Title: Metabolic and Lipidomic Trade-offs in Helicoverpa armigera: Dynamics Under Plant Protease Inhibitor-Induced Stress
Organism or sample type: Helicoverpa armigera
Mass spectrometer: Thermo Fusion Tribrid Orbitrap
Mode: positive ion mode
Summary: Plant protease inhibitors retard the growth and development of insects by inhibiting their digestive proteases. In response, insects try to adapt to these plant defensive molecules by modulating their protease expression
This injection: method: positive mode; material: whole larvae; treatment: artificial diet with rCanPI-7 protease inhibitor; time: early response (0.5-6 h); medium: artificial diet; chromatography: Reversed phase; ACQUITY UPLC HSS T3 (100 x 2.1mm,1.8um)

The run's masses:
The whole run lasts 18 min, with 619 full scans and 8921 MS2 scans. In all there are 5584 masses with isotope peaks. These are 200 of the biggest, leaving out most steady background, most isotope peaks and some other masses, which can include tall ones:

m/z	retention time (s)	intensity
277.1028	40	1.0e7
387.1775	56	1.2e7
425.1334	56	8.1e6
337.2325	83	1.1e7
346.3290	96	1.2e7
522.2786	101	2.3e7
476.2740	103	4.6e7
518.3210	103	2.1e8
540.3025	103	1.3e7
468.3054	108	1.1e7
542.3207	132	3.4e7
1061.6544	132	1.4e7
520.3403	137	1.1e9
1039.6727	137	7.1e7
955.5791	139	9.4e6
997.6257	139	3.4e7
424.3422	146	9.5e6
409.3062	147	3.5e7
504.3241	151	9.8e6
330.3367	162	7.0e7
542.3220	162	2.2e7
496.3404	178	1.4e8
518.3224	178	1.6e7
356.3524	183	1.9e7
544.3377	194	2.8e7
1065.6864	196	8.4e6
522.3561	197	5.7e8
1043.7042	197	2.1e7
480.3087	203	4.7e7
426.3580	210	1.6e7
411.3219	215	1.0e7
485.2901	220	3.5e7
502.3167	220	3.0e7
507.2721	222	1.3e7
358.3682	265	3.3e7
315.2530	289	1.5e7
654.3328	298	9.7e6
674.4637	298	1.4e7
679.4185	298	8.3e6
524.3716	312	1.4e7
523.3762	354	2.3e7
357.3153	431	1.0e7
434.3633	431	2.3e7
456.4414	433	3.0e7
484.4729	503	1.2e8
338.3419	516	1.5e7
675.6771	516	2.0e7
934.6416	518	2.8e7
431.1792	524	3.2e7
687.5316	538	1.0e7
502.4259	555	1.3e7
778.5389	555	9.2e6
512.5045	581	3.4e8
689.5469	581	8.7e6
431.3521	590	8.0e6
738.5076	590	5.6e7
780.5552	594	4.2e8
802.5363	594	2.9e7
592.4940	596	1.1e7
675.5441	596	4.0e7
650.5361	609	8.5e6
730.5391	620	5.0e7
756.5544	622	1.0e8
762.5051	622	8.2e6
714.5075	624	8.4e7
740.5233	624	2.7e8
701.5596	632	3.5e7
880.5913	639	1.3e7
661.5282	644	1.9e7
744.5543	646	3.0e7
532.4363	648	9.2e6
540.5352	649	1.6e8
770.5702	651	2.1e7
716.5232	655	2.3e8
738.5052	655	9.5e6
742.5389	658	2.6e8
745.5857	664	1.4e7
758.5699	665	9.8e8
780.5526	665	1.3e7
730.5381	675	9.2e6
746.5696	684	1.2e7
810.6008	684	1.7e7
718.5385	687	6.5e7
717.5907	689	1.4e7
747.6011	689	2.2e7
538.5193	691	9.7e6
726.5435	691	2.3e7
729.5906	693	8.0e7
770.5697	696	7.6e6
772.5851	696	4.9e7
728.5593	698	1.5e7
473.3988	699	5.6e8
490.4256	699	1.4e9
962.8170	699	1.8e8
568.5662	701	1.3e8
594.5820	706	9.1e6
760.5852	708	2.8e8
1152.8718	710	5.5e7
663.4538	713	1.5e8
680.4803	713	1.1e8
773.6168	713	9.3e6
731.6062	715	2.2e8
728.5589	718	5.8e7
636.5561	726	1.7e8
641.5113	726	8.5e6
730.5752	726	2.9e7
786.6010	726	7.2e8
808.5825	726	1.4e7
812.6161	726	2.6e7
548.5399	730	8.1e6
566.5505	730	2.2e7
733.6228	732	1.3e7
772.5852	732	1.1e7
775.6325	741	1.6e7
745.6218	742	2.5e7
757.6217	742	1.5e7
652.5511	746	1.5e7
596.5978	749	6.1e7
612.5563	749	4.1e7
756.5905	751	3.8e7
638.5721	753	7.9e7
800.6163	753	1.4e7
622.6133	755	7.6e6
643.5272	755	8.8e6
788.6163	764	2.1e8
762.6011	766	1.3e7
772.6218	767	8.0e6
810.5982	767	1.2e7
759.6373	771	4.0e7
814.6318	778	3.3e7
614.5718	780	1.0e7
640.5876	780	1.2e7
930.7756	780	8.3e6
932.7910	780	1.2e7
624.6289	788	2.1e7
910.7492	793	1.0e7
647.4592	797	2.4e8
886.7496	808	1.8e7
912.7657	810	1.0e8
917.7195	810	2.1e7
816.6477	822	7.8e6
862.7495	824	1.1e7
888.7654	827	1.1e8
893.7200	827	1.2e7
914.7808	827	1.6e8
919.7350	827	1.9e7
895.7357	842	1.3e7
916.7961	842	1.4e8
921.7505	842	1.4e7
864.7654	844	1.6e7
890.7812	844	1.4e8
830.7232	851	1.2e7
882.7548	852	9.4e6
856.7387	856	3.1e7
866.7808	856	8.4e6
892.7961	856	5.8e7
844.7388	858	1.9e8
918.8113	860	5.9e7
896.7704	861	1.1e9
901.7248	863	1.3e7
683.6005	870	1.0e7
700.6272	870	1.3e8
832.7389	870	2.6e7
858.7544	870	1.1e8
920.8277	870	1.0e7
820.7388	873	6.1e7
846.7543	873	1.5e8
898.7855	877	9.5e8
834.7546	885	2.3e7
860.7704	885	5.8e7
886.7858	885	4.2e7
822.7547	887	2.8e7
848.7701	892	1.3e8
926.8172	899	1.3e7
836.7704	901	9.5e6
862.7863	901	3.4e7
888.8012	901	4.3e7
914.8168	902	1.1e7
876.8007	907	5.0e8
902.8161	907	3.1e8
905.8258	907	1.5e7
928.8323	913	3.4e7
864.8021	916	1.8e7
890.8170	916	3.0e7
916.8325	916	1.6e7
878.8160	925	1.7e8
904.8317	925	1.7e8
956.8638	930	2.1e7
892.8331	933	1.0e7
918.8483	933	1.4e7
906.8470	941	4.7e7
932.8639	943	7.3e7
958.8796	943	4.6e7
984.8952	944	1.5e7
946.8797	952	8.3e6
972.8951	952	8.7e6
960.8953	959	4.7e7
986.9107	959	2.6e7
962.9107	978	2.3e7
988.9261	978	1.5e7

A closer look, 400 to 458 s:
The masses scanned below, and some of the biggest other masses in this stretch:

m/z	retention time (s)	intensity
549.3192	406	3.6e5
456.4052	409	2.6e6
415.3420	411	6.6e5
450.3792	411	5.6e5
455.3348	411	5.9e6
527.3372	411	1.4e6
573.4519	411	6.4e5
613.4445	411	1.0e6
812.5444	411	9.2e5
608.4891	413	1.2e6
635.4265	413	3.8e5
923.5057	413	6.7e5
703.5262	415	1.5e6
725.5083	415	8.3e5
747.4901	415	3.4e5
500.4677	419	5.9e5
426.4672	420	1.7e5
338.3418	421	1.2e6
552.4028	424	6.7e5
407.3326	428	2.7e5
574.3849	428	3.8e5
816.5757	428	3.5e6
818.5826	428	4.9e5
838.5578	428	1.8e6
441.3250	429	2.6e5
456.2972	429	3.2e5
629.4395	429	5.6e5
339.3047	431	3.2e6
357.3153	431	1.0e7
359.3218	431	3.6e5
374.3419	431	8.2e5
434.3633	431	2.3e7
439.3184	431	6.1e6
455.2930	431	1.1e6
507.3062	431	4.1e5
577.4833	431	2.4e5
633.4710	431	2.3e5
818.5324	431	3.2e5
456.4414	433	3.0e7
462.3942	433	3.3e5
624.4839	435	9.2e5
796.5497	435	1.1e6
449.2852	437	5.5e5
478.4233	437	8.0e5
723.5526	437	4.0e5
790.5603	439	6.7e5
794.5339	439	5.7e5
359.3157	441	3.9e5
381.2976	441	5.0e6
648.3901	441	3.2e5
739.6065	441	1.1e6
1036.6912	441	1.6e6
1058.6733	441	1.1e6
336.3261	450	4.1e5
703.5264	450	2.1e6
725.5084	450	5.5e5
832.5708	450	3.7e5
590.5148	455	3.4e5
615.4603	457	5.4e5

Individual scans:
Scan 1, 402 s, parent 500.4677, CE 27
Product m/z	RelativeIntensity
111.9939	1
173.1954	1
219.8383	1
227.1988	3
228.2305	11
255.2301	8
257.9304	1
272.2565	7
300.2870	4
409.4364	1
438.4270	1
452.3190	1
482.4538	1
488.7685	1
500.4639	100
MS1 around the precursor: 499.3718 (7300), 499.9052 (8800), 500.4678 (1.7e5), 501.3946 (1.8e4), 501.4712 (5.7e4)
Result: Tentative composition C30H62NO4+. Estimated probability 0.53.
Annotated peaks: m/z 227.1988 C14H27O2+; m/z 228.2305 C14H30NO+; m/z 255.2301 C16H31O2+; m/z 272.2565 C16H34NO2+; m/z 438.4270 C28H56NO2+ (C2H6O2 lost); m/z 482.4538 C30H60NO3+ (H2O lost); m/z 500.4639 precursor

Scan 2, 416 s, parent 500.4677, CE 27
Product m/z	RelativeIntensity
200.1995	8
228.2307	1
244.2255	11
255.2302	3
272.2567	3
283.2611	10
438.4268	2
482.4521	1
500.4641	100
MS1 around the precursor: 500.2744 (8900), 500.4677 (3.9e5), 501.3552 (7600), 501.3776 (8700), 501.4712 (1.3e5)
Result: Tentative composition C30H62NO4+. Estimated probability 0.74.
Annotated peaks: m/z 200.1995 C12H26NO+; m/z 228.2307 C14H30NO+; m/z 244.2255 C14H30NO2+; m/z 255.2302 C16H31O2+; m/z 272.2567 C16H34NO2+; m/z 283.2611 C18H35O2+; m/z 438.4268 C28H56NO2+ (C2H6O2 lost); m/z 500.4641 precursor

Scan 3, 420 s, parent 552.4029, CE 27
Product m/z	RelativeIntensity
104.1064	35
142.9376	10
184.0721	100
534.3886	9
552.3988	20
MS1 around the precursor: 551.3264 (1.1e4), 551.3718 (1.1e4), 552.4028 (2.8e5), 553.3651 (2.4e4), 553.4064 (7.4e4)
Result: [M+H]+ of LPC 20:0, C28H58NO7P (rule-based lipid annotation). The spectrum gives chain length, not branching or attachment site.
Annotated peaks: m/z 104.1064 C5H14NO+; m/z 184.0721 C5H15NO4P+; m/z 534.3886 C28H57NO6P+ (H2O lost); m/z 552.3988 precursor

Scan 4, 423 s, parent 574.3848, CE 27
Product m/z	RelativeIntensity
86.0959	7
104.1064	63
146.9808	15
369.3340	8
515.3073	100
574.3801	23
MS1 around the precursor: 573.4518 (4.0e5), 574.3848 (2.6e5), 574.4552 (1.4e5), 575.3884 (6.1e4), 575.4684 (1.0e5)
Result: Appears at about the same time as scan 3, and the two masses fit one molecule, C28H58NO7P, as [M+H]+ there and [M+Na]+ here. So this ion is probably C28H58NNaO7P+.
Annotated peaks: m/z 86.0959 C5H12N+; m/z 104.1064 C5H14NO+; m/z 146.9808 C2H5NaO4P+; m/z 369.3340 C23H45O3+; m/z 515.3073 C25H49NaO7P+ (C3H9N lost); m/z 574.3801 precursor

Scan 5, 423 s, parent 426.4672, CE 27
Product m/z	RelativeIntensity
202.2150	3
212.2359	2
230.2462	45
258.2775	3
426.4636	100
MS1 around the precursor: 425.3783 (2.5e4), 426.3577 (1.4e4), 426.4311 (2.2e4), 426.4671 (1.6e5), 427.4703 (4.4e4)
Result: Composition C28H60NO+; not identified further. Estimated probability 0.99.
Annotated peaks: m/z 202.2150 C12H28NO+; m/z 212.2359 C14H30N+; m/z 230.2462 C14H32NO+; m/z 258.2775 C16H36NO+; m/z 426.4636 precursor

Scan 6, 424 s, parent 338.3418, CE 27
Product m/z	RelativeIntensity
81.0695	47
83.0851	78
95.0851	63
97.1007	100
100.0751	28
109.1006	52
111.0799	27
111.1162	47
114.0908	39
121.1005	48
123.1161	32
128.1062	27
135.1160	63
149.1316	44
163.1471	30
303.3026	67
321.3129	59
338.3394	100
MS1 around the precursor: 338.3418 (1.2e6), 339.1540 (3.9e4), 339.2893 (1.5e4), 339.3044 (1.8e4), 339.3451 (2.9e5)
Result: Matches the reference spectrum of FA 22:1 amide: C22H43NO, ion [M+H]+.
Annotated peaks: m/z 81.0695 C6H9+; m/z 83.0851 C6H11+; m/z 95.0851 C7H11+; m/z 97.1007 C7H13+; m/z 100.0751 C5H10NO+; m/z 109.1006 C8H13+; m/z 111.0799 C7H11O+; m/z 111.1162 C8H15+; m/z 114.0908 C6H12NO+; m/z 121.1005 C9H13+; m/z 123.1161 C9H15+; m/z 128.1062 C7H14NO+; m/z 135.1160 C10H15+; m/z 149.1316 C11H17+; m/z 163.1471 C12H19+; m/z 303.3026 C22H39+ (H2O + NH3 lost); m/z 321.3129 C22H41O+ (NH3 lost); m/z 338.3394 precursor

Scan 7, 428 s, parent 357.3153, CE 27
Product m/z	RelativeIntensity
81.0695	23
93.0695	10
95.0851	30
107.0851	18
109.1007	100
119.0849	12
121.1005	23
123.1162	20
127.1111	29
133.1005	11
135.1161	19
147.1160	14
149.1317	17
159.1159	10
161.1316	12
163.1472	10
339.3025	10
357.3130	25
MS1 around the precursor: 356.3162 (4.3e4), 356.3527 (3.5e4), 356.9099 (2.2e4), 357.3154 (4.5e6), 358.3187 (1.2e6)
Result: Level 3: related to the [M+H-H2O]+ ion of 24(S)-hydroxycholesterol, CC(C)C(O)CCC(C)C1CCC2C3CC=C4CC(O)CCC4(C)C3CCC12C, with -C2H4 (-28.0313 Da). Ion formula C25H41O+. Treat the relationship as a lead only.
Annotated peaks: m/z 81.0695 C6H9+; m/z 93.0695 C7H9+; m/z 95.0851 C7H11+; m/z 107.0851 C8H11+; m/z 109.1007 C8H13+; m/z 119.0849 C9H11+; m/z 121.1005 C9H13+; m/z 123.1162 C9H15+; m/z 127.1111 C8H15O+; m/z 133.1005 C10H13+; m/z 135.1161 C10H15+; m/z 147.1160 C11H15+; m/z 149.1317 C11H17+; m/z 159.1159 C12H15+; m/z 161.1316 C12H17+; m/z 163.1472 C12H19+; m/z 339.3025 C25H39+ (H2O lost); m/z 357.3130 precursor

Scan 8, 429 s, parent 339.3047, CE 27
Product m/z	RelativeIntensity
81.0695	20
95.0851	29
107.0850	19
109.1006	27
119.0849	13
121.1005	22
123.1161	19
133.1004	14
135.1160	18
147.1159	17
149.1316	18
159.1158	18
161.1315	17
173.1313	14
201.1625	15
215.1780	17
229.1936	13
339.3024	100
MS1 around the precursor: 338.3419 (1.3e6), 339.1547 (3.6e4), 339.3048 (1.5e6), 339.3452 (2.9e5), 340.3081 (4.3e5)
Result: Elutes with scan 7, and together they fit one molecule, C25H40O, as [M+H]+ there and [M+H-H2O]+ here. The ion is then C25H39+.
Ranked candidates for C25H42O2 [M+H-2H2O]+: CC(=CCCC(C)C1CCC2(C)CC3(O)C(C)CCC3C(C)=CCC12)CO: 0.11; CC(=CCCC(C)C1(O)CCC(C)=CCC=C(C)CCC=C(C)CC1)CO: 0.04; something else: 0.85
Annotated peaks: m/z 81.0695 C6H9+; m/z 95.0851 C7H11+; m/z 107.0850 C8H11+; m/z 109.1006 C8H13+; m/z 119.0849 C9H11+; m/z 121.1005 C9H13+; m/z 123.1161 C9H15+; m/z 133.1004 C10H13+; m/z 135.1160 C10H15+; m/z 147.1159 C11H15+; m/z 149.1316 C11H17+; m/z 159.1158 C12H15+; m/z 161.1315 C12H17+; m/z 173.1313 C13H17+; m/z 201.1625 C15H21+; m/z 215.1780 C16H23+; m/z 229.1936 C17H25+; m/z 339.3024 precursor

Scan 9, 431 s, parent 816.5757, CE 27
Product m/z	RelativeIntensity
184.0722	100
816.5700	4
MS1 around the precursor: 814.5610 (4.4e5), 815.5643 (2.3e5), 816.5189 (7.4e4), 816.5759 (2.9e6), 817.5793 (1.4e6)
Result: Likely the lipid PC 36:3;O2 (C44H82NO10P, [M+H]+). Estimated probability 0.88.
Annotated peaks: m/z 184.0722 C5H15NO4P+; m/z 816.5700 precursor

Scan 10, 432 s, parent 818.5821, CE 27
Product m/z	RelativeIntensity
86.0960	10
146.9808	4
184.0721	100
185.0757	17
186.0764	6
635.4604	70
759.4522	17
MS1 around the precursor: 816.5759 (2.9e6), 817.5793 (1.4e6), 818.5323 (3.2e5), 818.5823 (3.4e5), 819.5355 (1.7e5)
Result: Likely the lipid PC 36:3;O2 (C44H82NO10P, [M+H]+). The selected precursor is its M+2 isotope peak. Estimated probability 0.72. The spectrum may be mixed.

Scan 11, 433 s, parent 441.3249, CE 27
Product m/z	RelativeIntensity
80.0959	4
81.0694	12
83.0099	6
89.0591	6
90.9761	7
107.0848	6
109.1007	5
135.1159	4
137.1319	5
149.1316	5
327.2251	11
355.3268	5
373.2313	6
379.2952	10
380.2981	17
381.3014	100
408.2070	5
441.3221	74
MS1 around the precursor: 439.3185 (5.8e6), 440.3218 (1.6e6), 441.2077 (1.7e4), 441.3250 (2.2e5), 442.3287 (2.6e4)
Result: Tentative composition C27H44NaO3+. The selected precursor is its M+2 isotope peak.

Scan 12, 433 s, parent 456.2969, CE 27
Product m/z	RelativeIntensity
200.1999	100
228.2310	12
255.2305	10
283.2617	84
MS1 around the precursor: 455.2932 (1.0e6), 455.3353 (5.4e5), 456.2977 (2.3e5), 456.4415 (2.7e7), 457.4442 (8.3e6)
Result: Formula candidates: C24H42NO7+, score 0.29. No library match. The spectrum may be mixed.

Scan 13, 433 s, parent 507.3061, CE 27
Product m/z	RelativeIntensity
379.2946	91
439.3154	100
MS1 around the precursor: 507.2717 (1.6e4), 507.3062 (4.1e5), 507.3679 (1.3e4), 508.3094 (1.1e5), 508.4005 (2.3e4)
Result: Formula candidates: C27H43N2O7+, score 0.79. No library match.

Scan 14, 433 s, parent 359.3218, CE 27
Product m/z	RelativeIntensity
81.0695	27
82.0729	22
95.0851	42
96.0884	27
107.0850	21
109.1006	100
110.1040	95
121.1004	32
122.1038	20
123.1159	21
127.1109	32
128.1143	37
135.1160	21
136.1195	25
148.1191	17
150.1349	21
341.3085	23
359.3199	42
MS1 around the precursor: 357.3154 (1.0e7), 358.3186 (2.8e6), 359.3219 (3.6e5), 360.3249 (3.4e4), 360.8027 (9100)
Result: Tentative composition C25H41O+. The selected precursor is its M+2 isotope peak. Estimated probability 0.69.

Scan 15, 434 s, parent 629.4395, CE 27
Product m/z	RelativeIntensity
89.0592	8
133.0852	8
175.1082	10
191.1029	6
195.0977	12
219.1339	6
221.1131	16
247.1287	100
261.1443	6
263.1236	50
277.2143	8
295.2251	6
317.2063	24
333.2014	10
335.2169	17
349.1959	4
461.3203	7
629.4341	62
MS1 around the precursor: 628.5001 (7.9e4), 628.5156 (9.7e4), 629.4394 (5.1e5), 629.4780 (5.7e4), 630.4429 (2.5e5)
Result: Low-mass fragments fit 133.0852 C6H13O3+, 89.0592 C4H9O2+. No confident formula. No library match.

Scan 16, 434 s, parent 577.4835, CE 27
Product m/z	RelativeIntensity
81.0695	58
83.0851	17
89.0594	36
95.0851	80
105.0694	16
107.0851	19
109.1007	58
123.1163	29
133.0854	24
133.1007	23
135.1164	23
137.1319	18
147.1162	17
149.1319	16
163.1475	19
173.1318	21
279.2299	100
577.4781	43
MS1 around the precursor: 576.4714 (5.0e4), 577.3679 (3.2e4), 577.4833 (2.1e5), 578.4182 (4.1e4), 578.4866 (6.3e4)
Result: Tentative composition C36H65O5+.
Annotated peaks: m/z 81.0695 C6H9+; m/z 83.0851 C6H11+; m/z 95.0851 C7H11+; m/z 105.0694 C8H9+; m/z 107.0851 C8H11+; m/z 109.1007 C8H13+; m/z 123.1163 C9H15+; m/z 133.1007 C10H13+; m/z 135.1164 C10H15+; m/z 137.1319 C10H17+; m/z 147.1162 C11H15+; m/z 149.1319 C11H17+; m/z 163.1475 C12H19+; m/z 173.1318 C13H17+; m/z 279.2299 C18H31O2+; m/z 577.4781 precursor

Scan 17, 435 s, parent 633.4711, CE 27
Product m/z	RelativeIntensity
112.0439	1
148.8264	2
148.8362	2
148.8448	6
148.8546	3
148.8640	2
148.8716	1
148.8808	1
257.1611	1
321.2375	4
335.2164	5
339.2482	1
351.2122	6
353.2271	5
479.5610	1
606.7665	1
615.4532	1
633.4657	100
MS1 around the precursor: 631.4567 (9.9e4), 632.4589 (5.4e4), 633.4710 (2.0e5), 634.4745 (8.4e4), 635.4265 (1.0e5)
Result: Tentative composition C36H66NaO7+. A better scan would help confirm this.

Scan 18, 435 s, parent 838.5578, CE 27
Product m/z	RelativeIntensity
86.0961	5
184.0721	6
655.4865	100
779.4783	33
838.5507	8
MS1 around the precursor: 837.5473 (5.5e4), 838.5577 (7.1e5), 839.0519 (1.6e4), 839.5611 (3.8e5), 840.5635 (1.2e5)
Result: Elutes with scan 9, and together they fit one molecule, C44H82NO10P, as [M+H]+ there and [M+Na]+ here. Likely the lipid PC 36:3;O2 (C44H82NO10P, [M+Na]+). Another ion of the same compound would help confirm this. Estimated probability 0.82.
Annotated peaks: m/z 86.0961 C5H12N+; m/z 779.4783 C41H73NaO10P+ (C3H9N lost); m/z 838.5507 precursor

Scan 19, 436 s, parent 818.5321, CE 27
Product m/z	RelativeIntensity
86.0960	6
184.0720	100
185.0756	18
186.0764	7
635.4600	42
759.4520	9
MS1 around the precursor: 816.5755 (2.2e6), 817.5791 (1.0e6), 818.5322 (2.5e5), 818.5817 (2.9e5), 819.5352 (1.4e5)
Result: Tentative composition C44H78NNaO9P+. Estimated probability 0.83. The spectrum may be mixed.
Annotated peaks: m/z 86.0960 C5H12N+; m/z 759.4520 C41H69NaO9P+ (C3H9N lost)

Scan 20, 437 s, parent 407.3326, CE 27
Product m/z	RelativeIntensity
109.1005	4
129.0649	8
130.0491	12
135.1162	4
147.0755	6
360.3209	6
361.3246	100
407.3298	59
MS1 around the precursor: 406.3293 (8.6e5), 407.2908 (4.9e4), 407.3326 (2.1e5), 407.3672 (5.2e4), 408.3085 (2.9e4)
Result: Mass differences fit CH2O2 to 361.3246. Low-mass fragments fit 147.0755 C5H11N2O3+, 130.0491 C5H8NO3+, 129.0649 C5H9N2O2+. No confident formula. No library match.

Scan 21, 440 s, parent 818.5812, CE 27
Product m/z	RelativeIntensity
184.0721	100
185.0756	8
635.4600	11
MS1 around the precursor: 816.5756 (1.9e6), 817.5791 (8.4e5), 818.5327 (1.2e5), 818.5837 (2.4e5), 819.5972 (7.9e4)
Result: Likely the lipid PC 36:3;O2 (C44H82NO10P, [M+H]+). The selected precursor is its M+2 isotope peak. Estimated probability 0.79.

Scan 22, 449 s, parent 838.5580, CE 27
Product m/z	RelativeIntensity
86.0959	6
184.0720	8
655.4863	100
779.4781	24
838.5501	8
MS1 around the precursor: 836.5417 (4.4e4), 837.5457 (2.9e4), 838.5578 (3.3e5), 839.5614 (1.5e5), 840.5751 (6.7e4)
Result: This mass peaks at the same time as that of scan 9, and together they fit one molecule, C44H82NO10P, as [M+H]+ there and [M+Na]+ here. Likely the lipid PC 36:3;O2 (C44H82NO10P, [M+Na]+). Another ion of the same compound would help confirm this. Estimated probability 0.79.
Annotated peaks: m/z 86.0959 C5H12N+; m/z 779.4781 C41H73NaO10P+ (C3H9N lost); m/z 838.5501 precursor

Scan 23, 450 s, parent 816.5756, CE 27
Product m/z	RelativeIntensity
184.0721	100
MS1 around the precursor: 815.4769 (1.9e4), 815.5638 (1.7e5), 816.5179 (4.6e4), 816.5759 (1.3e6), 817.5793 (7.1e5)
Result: Tentative composition C44H83NO10P+. Estimated probability 0.81. Likely class: Glycerophospholipids.
Annotated peaks: m/z 184.0721 C5H15NO4P+

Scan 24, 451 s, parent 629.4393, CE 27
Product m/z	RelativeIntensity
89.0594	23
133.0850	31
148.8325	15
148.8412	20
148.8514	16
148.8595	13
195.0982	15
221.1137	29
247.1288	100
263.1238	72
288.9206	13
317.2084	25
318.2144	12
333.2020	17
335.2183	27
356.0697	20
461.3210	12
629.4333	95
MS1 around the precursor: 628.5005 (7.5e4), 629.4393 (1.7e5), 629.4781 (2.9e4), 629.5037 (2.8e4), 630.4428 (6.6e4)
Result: Low-mass fragments fit 133.0850 C6H13O3+, 89.0594 C4H9O2+. Commonly read as 133.0850 (polyethylene glycol unit), 89.0594 (polyethylene glycol unit), though other structures fit. No confident formula. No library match.

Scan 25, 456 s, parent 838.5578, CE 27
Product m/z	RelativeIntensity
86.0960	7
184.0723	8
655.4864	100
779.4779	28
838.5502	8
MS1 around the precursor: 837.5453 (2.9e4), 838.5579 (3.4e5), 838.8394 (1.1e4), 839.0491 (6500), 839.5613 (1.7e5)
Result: This mass peaks at the same time as that of scan 9, and together they fit one molecule, C44H82NO10P, as [M+H]+ there and [M+Na]+ here. Likely the lipid PC 36:3;O2 (C44H82NO10P, [M+Na]+). Another ion of the same compound would help confirm this. Estimated probability 0.78.
Annotated peaks: m/z 86.0960 C5H12N+; m/z 779.4779 C41H73NaO10P+ (C3H9N lost); m/z 838.5502 precursor

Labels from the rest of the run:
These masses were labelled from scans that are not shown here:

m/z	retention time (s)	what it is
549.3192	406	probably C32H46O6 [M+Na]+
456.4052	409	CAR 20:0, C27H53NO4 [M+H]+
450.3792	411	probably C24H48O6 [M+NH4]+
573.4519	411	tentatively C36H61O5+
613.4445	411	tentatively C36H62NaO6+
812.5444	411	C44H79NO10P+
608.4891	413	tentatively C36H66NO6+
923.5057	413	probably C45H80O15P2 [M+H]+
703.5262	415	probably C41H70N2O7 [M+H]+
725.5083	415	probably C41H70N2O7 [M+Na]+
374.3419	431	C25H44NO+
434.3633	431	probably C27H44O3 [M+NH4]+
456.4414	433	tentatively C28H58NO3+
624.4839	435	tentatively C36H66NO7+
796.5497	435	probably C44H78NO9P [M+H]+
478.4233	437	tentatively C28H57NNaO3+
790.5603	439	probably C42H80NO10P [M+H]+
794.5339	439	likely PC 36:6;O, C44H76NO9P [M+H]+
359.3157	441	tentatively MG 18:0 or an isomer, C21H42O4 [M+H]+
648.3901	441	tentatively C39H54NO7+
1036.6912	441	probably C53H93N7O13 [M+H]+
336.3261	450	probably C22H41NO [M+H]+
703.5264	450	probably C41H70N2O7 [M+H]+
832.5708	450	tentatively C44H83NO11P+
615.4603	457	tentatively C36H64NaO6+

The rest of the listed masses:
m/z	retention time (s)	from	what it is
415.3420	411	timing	probably [M+H-H2O]+ of the molecule that gives 450.3792 (C24H48O6)
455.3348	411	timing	probably [M+Na]+ of the molecule that gives 450.3792 (C24H48O6)
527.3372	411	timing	probably [M+H]+ of the molecule that gives 549.3192 (C32H46O6)
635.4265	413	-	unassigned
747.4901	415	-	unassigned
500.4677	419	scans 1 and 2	tentatively C30H62NO4+
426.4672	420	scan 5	C28H60NO+
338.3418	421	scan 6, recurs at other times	putatively FA 22:1 amide, C22H43NO [M+H]+, usually a lab contaminant (perhaps background, or a peak's tail)
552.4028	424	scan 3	LPC 20:0, C28H58NO7P [M+H]+
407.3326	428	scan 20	unassigned
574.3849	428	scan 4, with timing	probably [M+Na]+ of the molecule that gives 552.4028 (LPC 20:0)
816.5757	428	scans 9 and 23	likely PC 36:3;O2, C44H82NO10P [M+H]+
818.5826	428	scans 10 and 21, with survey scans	probably an isotope peak of 816.5757
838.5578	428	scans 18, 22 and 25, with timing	probably [M+Na]+ of the molecule that gives 816.5757 (likely PC 36:3;O2)
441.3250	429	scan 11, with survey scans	probably an isotope peak of 439.3184
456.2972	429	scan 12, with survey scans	probably an isotope peak of 455.2930
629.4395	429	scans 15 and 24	unassigned
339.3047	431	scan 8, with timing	probably [M+H-H2O]+ of the molecule that gives 374.3419 (C25H40O)
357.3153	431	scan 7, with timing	probably [M+H]+ of the molecule that gives 374.3419 (C25H40O)
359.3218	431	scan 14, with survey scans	probably an isotope peak of 357.3153
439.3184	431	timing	probably [M+Na]+ of the molecule that gives 434.3633 (C27H44O3)
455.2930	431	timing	probably [M+K]+ of the molecule that gives 434.3633 (C27H44O3)
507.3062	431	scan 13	unassigned
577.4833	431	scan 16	tentatively C36H65O5+
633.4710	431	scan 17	tentatively C36H66NaO7+
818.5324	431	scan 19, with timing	probably [M+Na]+ of the molecule that gives 796.5497 (C44H78NO9P)
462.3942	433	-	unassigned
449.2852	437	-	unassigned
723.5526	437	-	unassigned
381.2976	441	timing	probably [M+Na]+ of the molecule that gives 359.3157 (tentatively MG 18:0 or an isomer)
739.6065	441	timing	probably [2M+Na]+ of the molecule that gives 359.3157 (tentatively MG 18:0 or an isomer)
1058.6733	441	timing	probably [M+Na]+ of the molecule that gives 1036.6912 (C53H93N7O13)
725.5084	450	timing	probably [M+Na]+ of the molecule that gives 703.5264 (C41H70N2O7)
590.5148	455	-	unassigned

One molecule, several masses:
- At 406 s, 2 masses probably come from one molecule, C32H46O6: 549.3192 [M+Na]+ and 527.3372 [M+H]+.
- At 411 s, 3 masses probably come from one molecule, C24H48O6: 450.3792 [M+NH4]+, 455.3348 [M+Na]+ and 415.3420 [M+H-H2O]+.
- At 424 s, 2 masses probably come from one molecule, LPC 20:0 (C28H58NO7P): 552.4028 [M+H]+ and 574.3849 [M+Na]+.
- At 428 s, 2 masses probably come from one molecule, likely PC 36:3;O2 (C44H82NO10P): 816.5757 [M+H]+ and 838.5578 [M+Na]+.
- At 431 s, 3 masses probably come from one molecule, C27H44O3: 434.3633 [M+NH4]+, 439.3184 [M+Na]+ and 455.2930 [M+K]+.
- At 431 s, 3 masses probably come from one molecule, C25H40O: 374.3419 [M+NH4]+, 357.3153 [M+H]+ and 339.3047 [M+H-H2O]+.
- At 435 s, 2 masses probably come from one molecule, C44H78NO9P: 796.5497 [M+H]+ and 818.5324 [M+Na]+.
- At 441 s, 3 masses probably come from one molecule, tentatively MG 18:0 or an isomer (C21H42O4): 359.3157 [M+H]+, 381.2976 [M+Na]+ and 739.6065 [2M+Na]+.
- At 441 s, 2 masses probably come from one molecule, C53H93N7O13: 1036.6912 [M+H]+ and 1058.6733 [M+Na]+.
- At 450 s, 2 masses probably come from one molecule, C41H70N2O7: 703.5264 [M+H]+ and 725.5084 [M+Na]+.